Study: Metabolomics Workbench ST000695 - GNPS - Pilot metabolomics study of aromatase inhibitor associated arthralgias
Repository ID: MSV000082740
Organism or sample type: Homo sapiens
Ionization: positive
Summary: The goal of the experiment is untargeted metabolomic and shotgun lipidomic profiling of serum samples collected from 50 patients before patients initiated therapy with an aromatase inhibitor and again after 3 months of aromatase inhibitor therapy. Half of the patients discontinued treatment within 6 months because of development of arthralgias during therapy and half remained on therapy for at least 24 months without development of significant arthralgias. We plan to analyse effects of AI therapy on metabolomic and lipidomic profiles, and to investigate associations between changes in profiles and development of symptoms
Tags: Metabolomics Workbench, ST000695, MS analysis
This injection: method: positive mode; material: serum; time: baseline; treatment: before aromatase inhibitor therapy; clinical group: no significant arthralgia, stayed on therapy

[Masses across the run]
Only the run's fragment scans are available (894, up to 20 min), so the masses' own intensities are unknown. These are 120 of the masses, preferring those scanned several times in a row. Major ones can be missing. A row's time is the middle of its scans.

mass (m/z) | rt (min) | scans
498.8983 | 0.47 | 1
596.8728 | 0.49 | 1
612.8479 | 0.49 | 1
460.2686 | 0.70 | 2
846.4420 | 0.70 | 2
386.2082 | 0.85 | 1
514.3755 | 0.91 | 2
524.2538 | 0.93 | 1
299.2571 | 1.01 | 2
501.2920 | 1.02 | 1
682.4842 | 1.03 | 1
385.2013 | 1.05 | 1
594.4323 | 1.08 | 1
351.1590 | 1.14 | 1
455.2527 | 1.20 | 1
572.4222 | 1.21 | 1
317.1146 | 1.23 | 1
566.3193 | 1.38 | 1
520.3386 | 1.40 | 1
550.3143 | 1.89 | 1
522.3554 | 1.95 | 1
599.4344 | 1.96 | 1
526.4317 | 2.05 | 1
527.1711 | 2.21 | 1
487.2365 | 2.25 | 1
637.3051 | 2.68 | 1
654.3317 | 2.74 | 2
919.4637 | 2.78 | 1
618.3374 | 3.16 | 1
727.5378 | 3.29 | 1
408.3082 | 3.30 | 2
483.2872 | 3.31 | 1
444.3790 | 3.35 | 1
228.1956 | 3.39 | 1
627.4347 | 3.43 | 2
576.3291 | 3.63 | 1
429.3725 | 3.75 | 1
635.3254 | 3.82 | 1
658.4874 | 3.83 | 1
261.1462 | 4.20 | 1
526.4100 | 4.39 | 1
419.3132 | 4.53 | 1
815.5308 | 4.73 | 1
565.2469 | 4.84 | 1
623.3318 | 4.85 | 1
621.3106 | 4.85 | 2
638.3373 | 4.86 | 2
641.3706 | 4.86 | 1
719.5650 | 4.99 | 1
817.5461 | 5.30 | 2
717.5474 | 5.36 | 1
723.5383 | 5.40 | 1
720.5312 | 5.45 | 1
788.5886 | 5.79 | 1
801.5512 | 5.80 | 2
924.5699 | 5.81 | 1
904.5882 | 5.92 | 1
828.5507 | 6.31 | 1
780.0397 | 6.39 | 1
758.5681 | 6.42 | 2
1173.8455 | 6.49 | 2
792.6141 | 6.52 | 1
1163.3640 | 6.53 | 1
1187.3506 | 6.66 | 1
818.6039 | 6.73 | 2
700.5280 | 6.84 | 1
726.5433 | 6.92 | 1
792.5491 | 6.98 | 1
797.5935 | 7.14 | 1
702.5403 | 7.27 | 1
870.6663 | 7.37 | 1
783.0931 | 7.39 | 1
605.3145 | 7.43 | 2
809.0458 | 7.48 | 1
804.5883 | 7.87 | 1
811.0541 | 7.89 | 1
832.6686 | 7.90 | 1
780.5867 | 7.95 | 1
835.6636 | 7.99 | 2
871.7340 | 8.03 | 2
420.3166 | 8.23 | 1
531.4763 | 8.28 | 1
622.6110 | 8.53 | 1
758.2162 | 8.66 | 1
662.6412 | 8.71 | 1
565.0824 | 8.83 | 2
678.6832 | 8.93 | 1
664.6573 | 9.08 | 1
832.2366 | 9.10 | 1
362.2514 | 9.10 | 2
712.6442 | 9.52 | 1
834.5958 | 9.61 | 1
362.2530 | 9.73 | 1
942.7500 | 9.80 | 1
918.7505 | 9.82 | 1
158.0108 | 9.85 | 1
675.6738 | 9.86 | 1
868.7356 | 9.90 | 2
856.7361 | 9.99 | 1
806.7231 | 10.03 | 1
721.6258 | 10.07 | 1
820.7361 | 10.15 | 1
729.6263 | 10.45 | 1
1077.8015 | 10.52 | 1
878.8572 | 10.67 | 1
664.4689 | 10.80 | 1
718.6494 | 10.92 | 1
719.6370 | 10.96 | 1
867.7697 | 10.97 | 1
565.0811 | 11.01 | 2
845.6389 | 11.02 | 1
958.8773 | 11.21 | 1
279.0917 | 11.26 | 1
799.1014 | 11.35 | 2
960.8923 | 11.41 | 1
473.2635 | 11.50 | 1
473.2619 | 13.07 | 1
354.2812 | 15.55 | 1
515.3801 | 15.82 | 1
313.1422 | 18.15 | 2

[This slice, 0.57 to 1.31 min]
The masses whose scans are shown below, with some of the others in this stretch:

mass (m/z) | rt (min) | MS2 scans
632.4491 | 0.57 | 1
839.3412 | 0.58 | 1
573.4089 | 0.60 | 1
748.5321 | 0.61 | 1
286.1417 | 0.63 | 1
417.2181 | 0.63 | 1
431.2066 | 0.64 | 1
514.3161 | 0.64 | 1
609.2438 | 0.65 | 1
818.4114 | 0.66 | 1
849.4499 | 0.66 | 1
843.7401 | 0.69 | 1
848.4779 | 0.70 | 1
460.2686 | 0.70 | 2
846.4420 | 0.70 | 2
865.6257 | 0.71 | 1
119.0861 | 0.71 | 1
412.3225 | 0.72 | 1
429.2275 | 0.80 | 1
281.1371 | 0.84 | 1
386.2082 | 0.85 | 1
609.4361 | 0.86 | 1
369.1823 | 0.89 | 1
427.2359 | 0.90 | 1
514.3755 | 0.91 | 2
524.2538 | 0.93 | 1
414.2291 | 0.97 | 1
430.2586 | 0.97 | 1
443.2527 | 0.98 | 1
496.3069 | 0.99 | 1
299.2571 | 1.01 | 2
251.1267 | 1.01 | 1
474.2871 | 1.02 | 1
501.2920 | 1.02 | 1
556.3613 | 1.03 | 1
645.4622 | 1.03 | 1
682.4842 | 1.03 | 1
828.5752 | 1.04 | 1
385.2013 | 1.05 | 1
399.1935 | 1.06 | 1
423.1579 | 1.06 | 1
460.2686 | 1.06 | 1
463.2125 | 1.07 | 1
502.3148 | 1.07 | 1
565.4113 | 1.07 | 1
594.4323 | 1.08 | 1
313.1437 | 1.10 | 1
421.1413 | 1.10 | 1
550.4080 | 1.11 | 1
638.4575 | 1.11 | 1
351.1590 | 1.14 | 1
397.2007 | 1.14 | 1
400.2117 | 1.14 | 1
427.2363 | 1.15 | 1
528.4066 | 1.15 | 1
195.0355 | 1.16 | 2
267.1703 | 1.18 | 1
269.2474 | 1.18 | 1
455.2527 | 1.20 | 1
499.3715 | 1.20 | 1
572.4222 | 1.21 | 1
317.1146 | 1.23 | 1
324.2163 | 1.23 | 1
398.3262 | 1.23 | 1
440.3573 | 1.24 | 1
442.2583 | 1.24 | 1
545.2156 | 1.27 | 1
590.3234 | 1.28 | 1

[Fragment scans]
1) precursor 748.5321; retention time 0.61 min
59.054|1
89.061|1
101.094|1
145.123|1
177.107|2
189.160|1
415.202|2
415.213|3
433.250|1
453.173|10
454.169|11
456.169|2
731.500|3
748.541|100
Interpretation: By mass alone: 145.123 C8H17O2+, 89.061 C4H9O2+.

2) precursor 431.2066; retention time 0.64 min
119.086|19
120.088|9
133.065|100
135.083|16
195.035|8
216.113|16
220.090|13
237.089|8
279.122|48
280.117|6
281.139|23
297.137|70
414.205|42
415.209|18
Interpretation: Best ion formula, uncertain: C24H31O7+. A better scan would help confirm this.
Peaks: 119.086: C9H11+; 133.065: C9H9O+; 279.122: C15H19O5+ (C9H12O2 lost); 281.139: C15H21O5+ (C9H10O2 lost); 414.205: C24H30O6+•

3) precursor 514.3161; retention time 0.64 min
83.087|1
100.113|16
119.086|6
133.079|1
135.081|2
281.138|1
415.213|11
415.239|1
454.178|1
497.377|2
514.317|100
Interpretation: Candidate ion formulas, none certain: C30H44NO6+, score 0.51; C27H48NO6S+, score 0.12. Under C30H44NO6+: fragment formulas: 415.213 C24H31O6+, 281.138 C15H21O5+, 135.081 C9H11O+, 119.086 C9H11+, 100.113 C6H14N+, 83.087 C6H11+.

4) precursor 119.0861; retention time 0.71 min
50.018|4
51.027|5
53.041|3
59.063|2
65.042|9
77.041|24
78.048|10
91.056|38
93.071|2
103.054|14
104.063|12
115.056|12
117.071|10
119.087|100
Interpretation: Best ion formula, uncertain: C9H11+. May be an in-source fragment.

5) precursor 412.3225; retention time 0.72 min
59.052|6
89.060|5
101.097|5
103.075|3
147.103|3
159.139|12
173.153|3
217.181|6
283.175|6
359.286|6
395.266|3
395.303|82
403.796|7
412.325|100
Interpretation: By mass alone: 101.097 C6H13O+, 89.060 C4H9O2+.

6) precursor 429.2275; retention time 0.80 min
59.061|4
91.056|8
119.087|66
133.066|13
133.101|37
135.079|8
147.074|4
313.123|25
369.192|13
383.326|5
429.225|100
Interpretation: By mass alone: 133.101 C10H13+, 59.061 C2H7N2+.

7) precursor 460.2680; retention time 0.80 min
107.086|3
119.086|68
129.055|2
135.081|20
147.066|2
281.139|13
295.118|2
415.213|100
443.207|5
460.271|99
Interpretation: Best ion formula, uncertain: C26H38NO6+.
Peaks: 119.086: C9H11+; 135.081: C9H11O+; 281.139: C15H21O5+ (C11H17NO lost); 415.213: C24H31O6+ (C2H7N lost); 460.271: precursor

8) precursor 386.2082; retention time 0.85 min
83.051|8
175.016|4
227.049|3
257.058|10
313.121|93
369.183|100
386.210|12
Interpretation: Best ion formula, uncertain: C19H33NO5P+.
Peaks: 175.016: C6H8O4P+; 257.058: C11H14O5P+ (C8H19N lost); 313.121: C15H22O5P+ (C4H11N lost); 369.183: C19H30O5P+ (NH3 lost); 386.210: precursor

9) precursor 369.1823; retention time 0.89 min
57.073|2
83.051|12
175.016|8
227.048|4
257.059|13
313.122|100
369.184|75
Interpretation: Mass differences fit C4H8 to 313.122. Candidate ion formulas, none certain: C24H26NaO2+, score 0.09.

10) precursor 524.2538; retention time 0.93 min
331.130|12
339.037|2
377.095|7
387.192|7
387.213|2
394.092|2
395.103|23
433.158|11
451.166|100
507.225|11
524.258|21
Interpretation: Not annotated.

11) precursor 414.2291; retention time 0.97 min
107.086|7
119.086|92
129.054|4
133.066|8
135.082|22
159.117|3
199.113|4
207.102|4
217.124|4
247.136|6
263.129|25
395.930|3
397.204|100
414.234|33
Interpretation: C24H32NO5+; most likely C24H28O5 as [M+NH4]+. No structure assigned.
Peaks: 107.086: C8H11+; 119.086: C9H11+; 129.054: C6H9O3+; 133.066: C9H9O+; 135.082: C9H11O+; 199.113: C14H15O+; 263.129: C15H19O4+ (C9H13NO lost); 397.204: C24H29O5+ (NH3 lost)

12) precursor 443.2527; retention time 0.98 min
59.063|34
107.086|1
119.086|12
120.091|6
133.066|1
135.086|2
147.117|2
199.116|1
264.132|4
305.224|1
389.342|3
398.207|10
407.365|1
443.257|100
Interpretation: By mass alone: 147.117 C11H15+, 119.086 C9H11+.

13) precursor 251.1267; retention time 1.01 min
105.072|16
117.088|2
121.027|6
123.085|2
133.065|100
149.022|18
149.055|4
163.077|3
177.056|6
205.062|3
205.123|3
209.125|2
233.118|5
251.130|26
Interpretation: C14H19O4+; most likely C14H18O4 as [M+H]+. No structure assigned. A better scan would help confirm this.
Peaks: 133.065: C9H9O+ (C5H10O3 lost); 149.022: C8H5O3+ (C6H14O lost); 233.118: C14H17O3+ (H2O lost); 251.130: precursor
Ranked candidates for C14H18O4 [M+H]+: 14% 2-methylpropanoyloxymethyl 4-ethylbenzoate, CCc1ccc(C(=O)OCOC(=O)C(C)C)cc1; 86% not listed

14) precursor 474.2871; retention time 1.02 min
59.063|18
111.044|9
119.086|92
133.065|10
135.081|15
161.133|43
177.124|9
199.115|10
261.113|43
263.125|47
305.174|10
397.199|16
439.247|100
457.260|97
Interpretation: Candidate ion formulas, none certain: C27H40NO6+, score 0.61. Under C27H40NO6+: fragment formulas: 457.260 C27H37O6+, 439.247 C27H35O5+, 397.199 C24H29O5+, 305.174 C18H25O4+, 261.113 C15H17O4+, 161.133 C12H17+, 135.081 C9H11O+, 133.065 C9H9O+, 119.086 C9H11+, 111.044 C6H7O2+.

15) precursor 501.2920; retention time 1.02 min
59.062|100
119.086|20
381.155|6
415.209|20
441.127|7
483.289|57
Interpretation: Best ion formula, uncertain: C28H41N2O6+. Another ion of the same compound would help confirm this.

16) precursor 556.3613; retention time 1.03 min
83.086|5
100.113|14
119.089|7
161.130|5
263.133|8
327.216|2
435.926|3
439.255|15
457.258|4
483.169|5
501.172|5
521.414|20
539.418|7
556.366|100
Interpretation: By mass alone: 100.113 C6H14N+, 83.086 C6H11+.

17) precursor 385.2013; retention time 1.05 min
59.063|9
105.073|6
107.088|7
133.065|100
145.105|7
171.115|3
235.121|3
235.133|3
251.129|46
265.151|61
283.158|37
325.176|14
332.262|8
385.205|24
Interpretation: C23H29O5+; most likely C23H28O5 as [M+H]+. No structure assigned. A better scan would help confirm this.
Peaks: 133.065: C9H9O+; 251.129: C14H19O4+ (C9H10O lost); 385.205: precursor

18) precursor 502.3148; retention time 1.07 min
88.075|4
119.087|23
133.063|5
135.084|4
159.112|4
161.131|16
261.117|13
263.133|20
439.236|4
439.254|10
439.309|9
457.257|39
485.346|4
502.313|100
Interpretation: Mass differences fit C2H7N to 457.257. By mass alone: 88.075 C4H10NO+.

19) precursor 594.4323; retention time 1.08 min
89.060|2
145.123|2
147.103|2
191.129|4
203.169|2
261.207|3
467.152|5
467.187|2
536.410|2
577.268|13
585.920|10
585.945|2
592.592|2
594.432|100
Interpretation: By mass alone: 145.123 C8H17O2+, 89.060 C4H9O2+.

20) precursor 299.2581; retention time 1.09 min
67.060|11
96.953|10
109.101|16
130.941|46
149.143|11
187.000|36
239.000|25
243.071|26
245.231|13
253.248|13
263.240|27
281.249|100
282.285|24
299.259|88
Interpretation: Composition C18H35O3+; not identified further. A better scan would help confirm this.

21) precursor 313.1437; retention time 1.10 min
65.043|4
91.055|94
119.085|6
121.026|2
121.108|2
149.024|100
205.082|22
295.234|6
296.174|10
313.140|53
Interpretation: By mass alone: 119.085 C9H11+, 91.055 C7H7+.

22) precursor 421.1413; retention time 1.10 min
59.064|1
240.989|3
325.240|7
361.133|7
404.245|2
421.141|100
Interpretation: Best ion formula, uncertain: C23H26KO5+. Another ion of the same compound would help confirm this.

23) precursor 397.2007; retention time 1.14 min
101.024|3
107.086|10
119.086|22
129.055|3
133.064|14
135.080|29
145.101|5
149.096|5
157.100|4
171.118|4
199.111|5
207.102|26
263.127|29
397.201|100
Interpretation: Best ion formula, uncertain: C24H29O5+.
Peaks: 101.024: C4H5O3+; 107.086: C8H11+; 119.086: C9H11+; 129.055: C6H9O3+; 133.064: C9H9O+; 135.080: C9H11O+; 145.101: C11H13+; 149.096: C10H13O+; 157.100: C12H13+; 199.111: C14H15O+ (C10H14O4 lost); 207.102: C12H15O3+ (C12H14O2 lost); 263.127: C15H19O4+ (C9H10O lost); 397.201: precursor
Ranked candidates for C24H30O6 [M+H-H2O]+: 10% Dimethyldibenzylidene sorbitol, Cc1ccc(C2OC3COC(c4ccc(C)c(C)c4)OC3C(C(O)CO)O2)cc1C; 3% Cc1cc(C)cc(C2OC3COC(c4cc(C)cc(C)c4)OC3C(C(O)CO)O2)c1; 87% not listed

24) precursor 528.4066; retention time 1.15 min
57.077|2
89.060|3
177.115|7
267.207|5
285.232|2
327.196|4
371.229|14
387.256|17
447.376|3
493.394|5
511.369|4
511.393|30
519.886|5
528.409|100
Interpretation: Best ion formula, uncertain: C26H58NO9+. A better scan would help confirm this.

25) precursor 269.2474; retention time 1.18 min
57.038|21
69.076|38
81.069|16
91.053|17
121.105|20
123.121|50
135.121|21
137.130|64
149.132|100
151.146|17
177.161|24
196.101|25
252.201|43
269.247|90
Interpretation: Best ion formula, uncertain: C17H33O2+. A better scan would help confirm this.

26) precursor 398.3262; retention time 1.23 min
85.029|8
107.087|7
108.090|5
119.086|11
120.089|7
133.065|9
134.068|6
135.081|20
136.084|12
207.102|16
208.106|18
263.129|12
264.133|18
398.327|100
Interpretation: Best ion formula, uncertain: C23H44NO4+.

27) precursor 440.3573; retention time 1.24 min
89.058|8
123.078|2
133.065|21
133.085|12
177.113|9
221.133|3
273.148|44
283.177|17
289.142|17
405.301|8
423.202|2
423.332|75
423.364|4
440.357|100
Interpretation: Tentatively CCCCCCCCCCOCCOCCOCCOCCOCCOCCO or a related isomer (C22H46O7, [M+NH4]+). Class: Organooxygen compounds.
Peaks: 133.065: C9H9O+; 133.085: C6H13O3+; 177.113: C8H17O4+; 283.177: C12H27O7+ (C10H23N lost); 423.332: C22H47O7+ (NH3 lost); 440.357: precursor

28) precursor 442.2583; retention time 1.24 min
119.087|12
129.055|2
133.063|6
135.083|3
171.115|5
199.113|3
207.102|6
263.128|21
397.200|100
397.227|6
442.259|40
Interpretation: Mass differences fit C2H7N to 397.200. By mass alone: 119.087 C9H11+.

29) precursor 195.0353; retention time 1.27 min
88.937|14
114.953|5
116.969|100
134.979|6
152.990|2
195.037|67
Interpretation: Likely inorganic or metal-containing ion.

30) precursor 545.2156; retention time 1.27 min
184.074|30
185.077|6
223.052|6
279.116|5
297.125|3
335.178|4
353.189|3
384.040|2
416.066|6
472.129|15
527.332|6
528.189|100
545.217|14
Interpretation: Candidate ion formulas, none certain: C31H30N4NaO4+, score 0.14.

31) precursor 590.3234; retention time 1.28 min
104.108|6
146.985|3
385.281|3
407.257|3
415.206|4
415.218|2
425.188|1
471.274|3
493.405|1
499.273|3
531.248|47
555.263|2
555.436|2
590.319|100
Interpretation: A weak lead: LPC 22:6, C30H50NO7P, [M+Na]+. A better scan would help confirm this.
Peaks: 146.985: C4H4O4P+; 531.248: C27H41NaO7P+ (C3H9N lost); 590.319: precursor

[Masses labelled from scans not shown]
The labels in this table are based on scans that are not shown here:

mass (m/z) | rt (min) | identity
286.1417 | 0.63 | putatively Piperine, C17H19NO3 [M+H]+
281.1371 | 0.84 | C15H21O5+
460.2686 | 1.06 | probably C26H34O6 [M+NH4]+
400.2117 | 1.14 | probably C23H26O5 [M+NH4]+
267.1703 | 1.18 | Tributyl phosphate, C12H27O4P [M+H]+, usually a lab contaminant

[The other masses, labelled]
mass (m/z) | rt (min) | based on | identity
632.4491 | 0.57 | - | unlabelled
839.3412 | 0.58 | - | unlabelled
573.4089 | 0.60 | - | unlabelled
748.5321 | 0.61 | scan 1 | unlabelled
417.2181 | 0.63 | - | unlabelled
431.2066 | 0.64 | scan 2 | tentatively C24H31O7+
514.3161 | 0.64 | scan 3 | unlabelled
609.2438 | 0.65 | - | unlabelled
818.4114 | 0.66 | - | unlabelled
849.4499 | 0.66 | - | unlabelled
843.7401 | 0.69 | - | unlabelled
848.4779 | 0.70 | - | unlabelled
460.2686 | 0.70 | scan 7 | tentatively C26H38NO6+
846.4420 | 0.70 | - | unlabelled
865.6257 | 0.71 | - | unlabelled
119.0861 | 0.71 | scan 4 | tentatively C9H11+
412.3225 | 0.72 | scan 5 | unlabelled
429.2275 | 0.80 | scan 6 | unlabelled
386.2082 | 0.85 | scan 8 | tentatively C19H33NO5P+
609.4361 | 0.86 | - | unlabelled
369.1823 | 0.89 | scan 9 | unlabelled
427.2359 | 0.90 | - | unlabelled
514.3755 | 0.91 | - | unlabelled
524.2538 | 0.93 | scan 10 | unlabelled
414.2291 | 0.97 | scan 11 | probably C24H28O5 [M+NH4]+
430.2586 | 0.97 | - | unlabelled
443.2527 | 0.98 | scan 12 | unlabelled
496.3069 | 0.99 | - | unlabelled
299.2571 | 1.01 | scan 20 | probably C18H35O3+
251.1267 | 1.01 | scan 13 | probably C14H18O4 [M+H]+
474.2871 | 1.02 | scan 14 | unlabelled
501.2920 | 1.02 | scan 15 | tentatively C28H41N2O6+
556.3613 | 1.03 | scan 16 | unlabelled
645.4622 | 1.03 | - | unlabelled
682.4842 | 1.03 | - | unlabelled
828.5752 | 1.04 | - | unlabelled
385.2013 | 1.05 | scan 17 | probably C23H28O5 [M+H]+
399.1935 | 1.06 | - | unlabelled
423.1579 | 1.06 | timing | probably [M+K]+ of the molecule that gives 385.2013 (C23H28O5)
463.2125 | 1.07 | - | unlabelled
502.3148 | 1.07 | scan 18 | unlabelled
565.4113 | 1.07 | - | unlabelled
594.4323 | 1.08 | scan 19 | unlabelled
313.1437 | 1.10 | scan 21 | unlabelled
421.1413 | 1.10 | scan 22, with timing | probably [M+K]+ of the molecule that gives 400.2117 (C23H26O5)
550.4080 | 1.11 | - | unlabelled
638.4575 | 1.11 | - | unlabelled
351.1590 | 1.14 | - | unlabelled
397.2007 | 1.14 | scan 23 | tentatively C24H29O5+
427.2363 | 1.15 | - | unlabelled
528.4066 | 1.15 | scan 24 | tentatively C26H58NO9+
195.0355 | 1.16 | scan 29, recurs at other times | probably an inorganic or metal-containing ion (perhaps background, or a peak's tail)
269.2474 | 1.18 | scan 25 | tentatively C17H33O2+
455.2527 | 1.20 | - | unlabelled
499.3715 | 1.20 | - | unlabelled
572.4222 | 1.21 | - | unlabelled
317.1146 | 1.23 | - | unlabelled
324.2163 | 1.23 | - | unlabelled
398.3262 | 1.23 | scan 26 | tentatively C23H44NO4+
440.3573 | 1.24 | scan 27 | tentatively CCCCCCCCCCOCCOCCOCCOCCOCCOCCO or an isomer, C22H46O7 [M+NH4]+, usually a lab contaminant
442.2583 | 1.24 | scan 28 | unlabelled
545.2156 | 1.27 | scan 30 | unlabelled
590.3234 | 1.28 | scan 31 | tentatively LPC 22:6, C30H50NO7P [M+Na]+

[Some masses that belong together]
- At 1.05 min, 2 masses probably come from one molecule, C23H28O5: 385.2013 [M+H]+ and 423.1579 [M+K]+.
- At 1.14 min, 2 masses probably come from one molecule, C23H26O5: 400.2117 [M+NH4]+ and 421.1413 [M+K]+.